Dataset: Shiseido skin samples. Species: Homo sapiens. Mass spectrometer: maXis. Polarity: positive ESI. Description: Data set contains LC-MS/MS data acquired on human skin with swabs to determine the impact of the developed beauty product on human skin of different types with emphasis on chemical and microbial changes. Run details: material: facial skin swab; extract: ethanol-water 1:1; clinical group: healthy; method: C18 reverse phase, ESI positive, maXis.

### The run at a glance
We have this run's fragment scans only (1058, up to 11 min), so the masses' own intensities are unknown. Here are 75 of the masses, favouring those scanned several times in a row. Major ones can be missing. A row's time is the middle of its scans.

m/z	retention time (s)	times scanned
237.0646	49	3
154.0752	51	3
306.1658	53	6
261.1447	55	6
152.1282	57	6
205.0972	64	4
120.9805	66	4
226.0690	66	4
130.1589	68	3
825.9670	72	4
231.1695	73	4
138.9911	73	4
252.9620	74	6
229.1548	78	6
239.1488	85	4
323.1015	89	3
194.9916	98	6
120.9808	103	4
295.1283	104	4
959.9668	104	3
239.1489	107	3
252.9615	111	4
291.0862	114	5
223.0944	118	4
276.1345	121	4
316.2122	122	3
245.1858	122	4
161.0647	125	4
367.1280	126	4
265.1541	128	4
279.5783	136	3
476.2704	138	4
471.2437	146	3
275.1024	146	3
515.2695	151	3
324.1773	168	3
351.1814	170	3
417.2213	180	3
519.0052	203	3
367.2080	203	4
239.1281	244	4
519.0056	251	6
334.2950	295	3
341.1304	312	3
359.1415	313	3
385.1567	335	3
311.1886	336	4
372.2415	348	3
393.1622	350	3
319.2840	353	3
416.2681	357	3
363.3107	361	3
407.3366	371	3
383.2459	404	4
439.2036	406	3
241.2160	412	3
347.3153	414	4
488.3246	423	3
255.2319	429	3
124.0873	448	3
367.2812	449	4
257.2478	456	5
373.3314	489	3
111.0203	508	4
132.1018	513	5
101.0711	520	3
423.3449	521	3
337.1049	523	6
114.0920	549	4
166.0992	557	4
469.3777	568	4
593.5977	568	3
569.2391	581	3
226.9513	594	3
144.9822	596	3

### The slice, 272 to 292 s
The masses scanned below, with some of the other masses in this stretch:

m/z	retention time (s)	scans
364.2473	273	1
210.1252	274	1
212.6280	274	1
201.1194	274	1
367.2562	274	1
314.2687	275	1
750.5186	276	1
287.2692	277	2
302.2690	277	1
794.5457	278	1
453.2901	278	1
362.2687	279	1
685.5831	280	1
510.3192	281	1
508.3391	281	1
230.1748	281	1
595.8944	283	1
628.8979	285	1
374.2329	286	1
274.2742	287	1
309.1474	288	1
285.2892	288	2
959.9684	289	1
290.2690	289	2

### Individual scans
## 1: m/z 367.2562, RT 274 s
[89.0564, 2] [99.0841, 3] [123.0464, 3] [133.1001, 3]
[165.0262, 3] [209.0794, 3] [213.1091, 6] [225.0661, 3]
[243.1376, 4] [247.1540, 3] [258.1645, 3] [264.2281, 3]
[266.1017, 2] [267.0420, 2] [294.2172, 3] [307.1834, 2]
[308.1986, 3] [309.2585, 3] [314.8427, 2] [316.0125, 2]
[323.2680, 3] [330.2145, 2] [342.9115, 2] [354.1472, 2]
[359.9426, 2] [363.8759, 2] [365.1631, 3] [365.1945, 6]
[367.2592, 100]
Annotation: Tentative composition C18H36N2NaO4+. This ion alone may not settle the call.

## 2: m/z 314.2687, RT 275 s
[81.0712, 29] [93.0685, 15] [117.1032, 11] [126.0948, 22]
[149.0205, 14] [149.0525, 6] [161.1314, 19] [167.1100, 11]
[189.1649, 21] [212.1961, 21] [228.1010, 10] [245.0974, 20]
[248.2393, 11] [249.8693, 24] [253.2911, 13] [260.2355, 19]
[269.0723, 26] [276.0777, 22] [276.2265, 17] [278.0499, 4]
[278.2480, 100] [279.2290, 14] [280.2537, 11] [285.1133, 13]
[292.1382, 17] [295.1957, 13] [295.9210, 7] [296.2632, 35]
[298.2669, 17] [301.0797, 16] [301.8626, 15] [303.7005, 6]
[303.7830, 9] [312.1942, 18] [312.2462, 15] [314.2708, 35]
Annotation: The ion is C18H36NO3+. Some main peaks are unassigned, so the spectrum may be mixed.

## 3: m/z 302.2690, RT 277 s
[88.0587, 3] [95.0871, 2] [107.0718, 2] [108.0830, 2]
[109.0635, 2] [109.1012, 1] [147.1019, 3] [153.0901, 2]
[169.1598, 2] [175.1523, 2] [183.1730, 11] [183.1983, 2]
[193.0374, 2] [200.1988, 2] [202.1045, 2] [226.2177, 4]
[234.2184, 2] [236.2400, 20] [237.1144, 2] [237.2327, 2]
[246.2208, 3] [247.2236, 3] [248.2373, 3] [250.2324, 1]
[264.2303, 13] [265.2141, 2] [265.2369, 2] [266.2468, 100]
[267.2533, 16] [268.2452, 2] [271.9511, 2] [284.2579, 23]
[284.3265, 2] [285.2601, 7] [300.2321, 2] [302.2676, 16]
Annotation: Tentatively the lipid SPB 17:1;O3 (C17H35NO3, [M+H]+).
Peaks:
183.1730 C12H23O+ (C5H13NO2 lost)
226.2177 C14H28NO+ (C3H8O2 lost)
236.2400 C16H30N+
266.2468 C17H32NO+ (2 H2O lost)
284.2579 C17H34NO2+ (H2O lost)
302.2676 C17H36NO3+ precursor

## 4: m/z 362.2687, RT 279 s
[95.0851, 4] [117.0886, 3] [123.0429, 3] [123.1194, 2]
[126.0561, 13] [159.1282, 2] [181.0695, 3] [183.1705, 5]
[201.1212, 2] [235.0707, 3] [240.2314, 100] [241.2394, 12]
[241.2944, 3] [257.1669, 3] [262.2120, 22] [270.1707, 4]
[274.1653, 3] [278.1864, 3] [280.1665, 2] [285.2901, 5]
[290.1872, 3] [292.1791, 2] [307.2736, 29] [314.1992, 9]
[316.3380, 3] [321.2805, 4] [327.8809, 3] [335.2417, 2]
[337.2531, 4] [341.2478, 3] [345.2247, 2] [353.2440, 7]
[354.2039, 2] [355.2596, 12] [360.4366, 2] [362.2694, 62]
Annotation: Tentative composition C22H36NO3+. This scan alone may not settle the call.
Peaks:
95.0851 C7H11+
126.0561 C6H8NO2+
240.2314 C15H30NO+ (C7H6O2 lost)
362.2694 C22H36NO3+ precursor

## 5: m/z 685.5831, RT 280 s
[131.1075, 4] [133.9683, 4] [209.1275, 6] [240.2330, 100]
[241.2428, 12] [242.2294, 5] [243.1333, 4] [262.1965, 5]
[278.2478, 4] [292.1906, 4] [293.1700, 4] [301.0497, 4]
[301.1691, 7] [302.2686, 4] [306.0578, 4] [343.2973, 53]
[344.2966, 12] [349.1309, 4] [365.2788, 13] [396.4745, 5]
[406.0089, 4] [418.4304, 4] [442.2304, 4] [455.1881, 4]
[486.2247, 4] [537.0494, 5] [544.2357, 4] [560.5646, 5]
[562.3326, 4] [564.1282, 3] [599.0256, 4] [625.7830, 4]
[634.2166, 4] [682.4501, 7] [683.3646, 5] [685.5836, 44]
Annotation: [2M+H]+ of C19H38N2O3; a weak lead is Lauramidopropyl betaine, CCCCCCCCCCCC(=O)NCCC[N+](C)(C)CC(=O)[O-] or something close to it. This ion alone may not settle the call.
Peaks:
209.1275 C11H17N2O2+
240.2330 C15H30NO+
243.1333 C11H19N2O4+
293.1700 C12H25N2O6+
344.2966 C23H38NO+
685.5836 C38H77N4O6+ precursor

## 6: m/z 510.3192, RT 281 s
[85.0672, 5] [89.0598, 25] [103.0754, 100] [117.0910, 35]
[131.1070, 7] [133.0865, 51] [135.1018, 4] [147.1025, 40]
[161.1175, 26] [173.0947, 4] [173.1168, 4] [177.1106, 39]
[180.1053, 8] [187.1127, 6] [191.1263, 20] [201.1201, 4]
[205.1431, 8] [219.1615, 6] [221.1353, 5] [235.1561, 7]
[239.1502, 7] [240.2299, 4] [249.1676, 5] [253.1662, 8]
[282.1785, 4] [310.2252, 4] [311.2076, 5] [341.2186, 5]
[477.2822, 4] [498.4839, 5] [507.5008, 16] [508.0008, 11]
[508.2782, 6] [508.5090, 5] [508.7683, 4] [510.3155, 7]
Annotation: Tentative composition C31H44NO5+. The call may need more than this one scan.
Peaks:
103.0754 C5H11O2+
117.0910 C6H13O2+
131.1070 C7H15O2+
135.1018 C6H15O3+
147.1025 C7H15O3+
161.1175 C8H17O3+
173.1168 C9H17O3+
187.1127 C13H15O+
191.1263 C9H19O4+
205.1431 C10H21O4+
221.1353 C17H17+
235.1561 C11H23O5+
249.1676 C12H25O5+

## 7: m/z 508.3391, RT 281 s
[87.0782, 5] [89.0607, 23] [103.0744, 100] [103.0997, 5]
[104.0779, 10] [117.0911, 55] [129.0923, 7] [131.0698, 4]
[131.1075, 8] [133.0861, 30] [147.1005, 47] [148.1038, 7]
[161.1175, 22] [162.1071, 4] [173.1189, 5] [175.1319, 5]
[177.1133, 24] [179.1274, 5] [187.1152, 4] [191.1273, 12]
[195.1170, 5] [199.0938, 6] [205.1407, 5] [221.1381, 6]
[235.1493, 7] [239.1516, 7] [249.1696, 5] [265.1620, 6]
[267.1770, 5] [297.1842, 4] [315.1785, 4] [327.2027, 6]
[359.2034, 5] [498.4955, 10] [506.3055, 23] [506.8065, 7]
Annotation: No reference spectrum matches. Ranked ion formulas (unconfirmed): C25H51NO7P+ 0.32. By mass alone: 89.0607 C4H9O2+. Possible markers: 89.0607 (polyethylene glycol unit).

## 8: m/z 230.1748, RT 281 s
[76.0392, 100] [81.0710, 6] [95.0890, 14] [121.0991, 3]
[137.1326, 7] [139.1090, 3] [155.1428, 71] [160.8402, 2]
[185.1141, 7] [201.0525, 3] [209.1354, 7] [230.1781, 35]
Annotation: Tentatively Gly-C10:0, CCCCCCCCCC(=O)NCC(=O)O (C12H23NO3, [M+H]+). Class: Carboxylic acids and derivatives.
Peaks:
76.0392 C2H6NO2+ (C10H18O lost)
81.0710 C6H9+ (C6H15NO3 lost)
137.1326 C10H17+ (C2H7NO3 lost)
155.1428 C10H19O+ (C2H5NO2 lost)
Candidates for C12H23NO3 [M+H]+, with the chance of each:
Gly-C10:0, CCCCCCCCCC(=O)NCC(=O)O, p=0.60
none of these, p=0.40

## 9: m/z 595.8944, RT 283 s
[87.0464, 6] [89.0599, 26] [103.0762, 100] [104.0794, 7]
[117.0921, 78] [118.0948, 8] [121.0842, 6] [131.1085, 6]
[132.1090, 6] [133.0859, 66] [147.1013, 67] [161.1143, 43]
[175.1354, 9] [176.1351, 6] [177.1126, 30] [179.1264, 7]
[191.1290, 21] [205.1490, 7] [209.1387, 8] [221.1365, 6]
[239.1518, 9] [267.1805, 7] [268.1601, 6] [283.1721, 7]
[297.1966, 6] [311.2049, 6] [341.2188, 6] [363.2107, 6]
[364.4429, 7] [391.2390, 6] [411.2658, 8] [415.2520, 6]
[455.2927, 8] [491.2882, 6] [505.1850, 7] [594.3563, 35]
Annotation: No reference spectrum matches. No formula scored well. By mass alone: 131.1085 C7H15O2+, 121.0842 C5H13O3+, 89.0599 C4H9O2+. Possible markers: 89.0599 (polyethylene glycol unit).

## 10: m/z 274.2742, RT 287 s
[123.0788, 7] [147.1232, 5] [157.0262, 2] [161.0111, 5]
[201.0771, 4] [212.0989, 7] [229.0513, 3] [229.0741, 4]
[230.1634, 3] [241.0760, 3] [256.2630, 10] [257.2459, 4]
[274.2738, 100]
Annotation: The ion is C16H36NO2+.

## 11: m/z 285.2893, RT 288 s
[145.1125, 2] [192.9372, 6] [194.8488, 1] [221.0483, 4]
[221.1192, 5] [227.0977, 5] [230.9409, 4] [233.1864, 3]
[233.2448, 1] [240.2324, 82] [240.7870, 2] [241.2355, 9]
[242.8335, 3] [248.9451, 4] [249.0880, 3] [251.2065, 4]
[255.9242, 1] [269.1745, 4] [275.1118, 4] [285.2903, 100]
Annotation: Tentative composition C17H37N2O+. This scan alone may not settle the call.
Peaks:
240.2324 C15H30NO+ (C2H7N lost)
285.2903 C17H37N2O+ precursor
Candidates for C17H36N2O [M+H]+, with the chance of each:
N-[2-(dimethylamino)ethyl]tridecanamide, CCCCCCCCCCCCC(=O)NCCN(C)C, p=0.17
N-[3-(Dimethylamino)propyl]dodecanamide, CCCCCCCCCCCC(=O)NCCCN(C)C, p=0.07
N-[3-(ethylamino)propyl]dodecanamide, CCCCCCCCCCCC(=O)NCCCNCC, p=0.03
none of these, p=0.73

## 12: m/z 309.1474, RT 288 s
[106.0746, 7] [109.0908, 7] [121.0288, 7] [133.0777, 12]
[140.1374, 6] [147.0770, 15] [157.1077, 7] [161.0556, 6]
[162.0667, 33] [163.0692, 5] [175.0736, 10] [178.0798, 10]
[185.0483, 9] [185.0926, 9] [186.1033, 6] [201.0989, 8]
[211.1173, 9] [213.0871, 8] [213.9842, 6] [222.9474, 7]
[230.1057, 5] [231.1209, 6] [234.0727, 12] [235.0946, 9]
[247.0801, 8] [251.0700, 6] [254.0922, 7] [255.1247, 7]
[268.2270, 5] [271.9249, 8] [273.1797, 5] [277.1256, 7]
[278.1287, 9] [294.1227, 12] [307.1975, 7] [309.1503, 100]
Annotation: Tentative composition C20H21O3+. This scan alone may not settle the call.

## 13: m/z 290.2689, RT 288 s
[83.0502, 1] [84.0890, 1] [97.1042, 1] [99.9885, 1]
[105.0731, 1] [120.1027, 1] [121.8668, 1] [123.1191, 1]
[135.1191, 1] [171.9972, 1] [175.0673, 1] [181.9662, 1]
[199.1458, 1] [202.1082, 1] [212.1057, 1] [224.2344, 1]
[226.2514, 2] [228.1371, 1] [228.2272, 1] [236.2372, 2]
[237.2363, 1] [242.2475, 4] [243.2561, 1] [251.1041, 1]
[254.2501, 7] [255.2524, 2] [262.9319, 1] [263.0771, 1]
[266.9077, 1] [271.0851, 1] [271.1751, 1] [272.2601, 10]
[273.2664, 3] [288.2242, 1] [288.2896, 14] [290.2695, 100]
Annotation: Tentative composition C16H36NO3+. This scan alone may not settle the call.
Peaks:
83.0502 C5H7O+
120.1027 C5H14NO2+ (C11H22O lost)
226.2514 C15H32N+ (CH2O2 + H2O lost)
236.2372 C16H30N+ (3 H2O lost)
242.2475 C15H32NO+ (CH4O2 lost)
254.2501 C16H32NO+ (2 H2O lost)
272.2601 C16H34NO2+ (H2O lost)
290.2695 C16H36NO3+ precursor

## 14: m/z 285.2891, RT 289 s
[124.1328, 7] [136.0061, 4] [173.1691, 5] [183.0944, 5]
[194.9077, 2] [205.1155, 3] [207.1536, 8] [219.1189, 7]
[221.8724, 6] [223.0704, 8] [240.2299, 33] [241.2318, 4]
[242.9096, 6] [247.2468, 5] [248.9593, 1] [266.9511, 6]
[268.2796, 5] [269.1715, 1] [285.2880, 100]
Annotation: Tentative composition C17H37N2O+. This scan alone may not settle the call.

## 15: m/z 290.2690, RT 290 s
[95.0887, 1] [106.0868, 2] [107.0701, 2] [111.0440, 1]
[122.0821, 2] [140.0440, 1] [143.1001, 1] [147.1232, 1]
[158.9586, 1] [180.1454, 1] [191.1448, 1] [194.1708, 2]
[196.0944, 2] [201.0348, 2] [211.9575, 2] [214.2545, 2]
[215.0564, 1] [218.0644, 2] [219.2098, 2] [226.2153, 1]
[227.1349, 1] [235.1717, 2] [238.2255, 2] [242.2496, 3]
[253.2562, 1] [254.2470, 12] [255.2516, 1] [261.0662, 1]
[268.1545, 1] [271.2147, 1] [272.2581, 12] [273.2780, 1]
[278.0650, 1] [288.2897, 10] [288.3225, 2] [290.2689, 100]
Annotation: Tentative composition C16H36NO3+.
Peaks:
106.0868 C4H12NO2+ (C12H24O lost)
107.0701 C4H11O3+ (C12H25N lost)
122.0821 C4H12NO3+ (C12H24 lost)
214.2545 C14H32N+ (C2H4O3 lost)
219.2098 C16H27+
226.2153 C14H28NO+
242.2496 C15H32NO+ (CH4O2 lost)
254.2470 C16H32NO+ (2 H2O lost)
272.2581 C16H34NO2+ (H2O lost)
290.2689 C16H36NO3+ precursor

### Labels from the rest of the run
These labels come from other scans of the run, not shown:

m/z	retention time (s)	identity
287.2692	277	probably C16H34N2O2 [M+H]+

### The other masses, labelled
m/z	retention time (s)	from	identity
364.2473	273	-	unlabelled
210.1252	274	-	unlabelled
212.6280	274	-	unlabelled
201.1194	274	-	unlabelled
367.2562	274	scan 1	tentatively C18H36N2NaO4+
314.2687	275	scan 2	probably C18H36NO3+ (the spectrum may be mixed)
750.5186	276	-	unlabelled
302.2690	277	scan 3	tentatively SPB 17:1;O3, C17H35NO3 [M+H]+
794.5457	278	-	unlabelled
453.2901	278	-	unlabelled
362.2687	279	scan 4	tentatively C22H36NO3+
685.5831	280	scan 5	tentatively Lauramidopropyl betaine or an isomer, C19H38N2O3 [2M+H]+, usually a lab contaminant
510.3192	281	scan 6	tentatively C31H44NO5+
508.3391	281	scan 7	unlabelled
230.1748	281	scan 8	tentatively Gly-C10:0, C12H23NO3 [M+H]+
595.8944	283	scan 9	unlabelled
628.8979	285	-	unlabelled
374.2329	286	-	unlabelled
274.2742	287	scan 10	probably C16H36NO2+
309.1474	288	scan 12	tentatively C20H21O3+
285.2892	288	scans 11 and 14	tentatively C17H37N2O+
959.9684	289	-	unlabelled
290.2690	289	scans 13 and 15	tentatively C16H36NO3+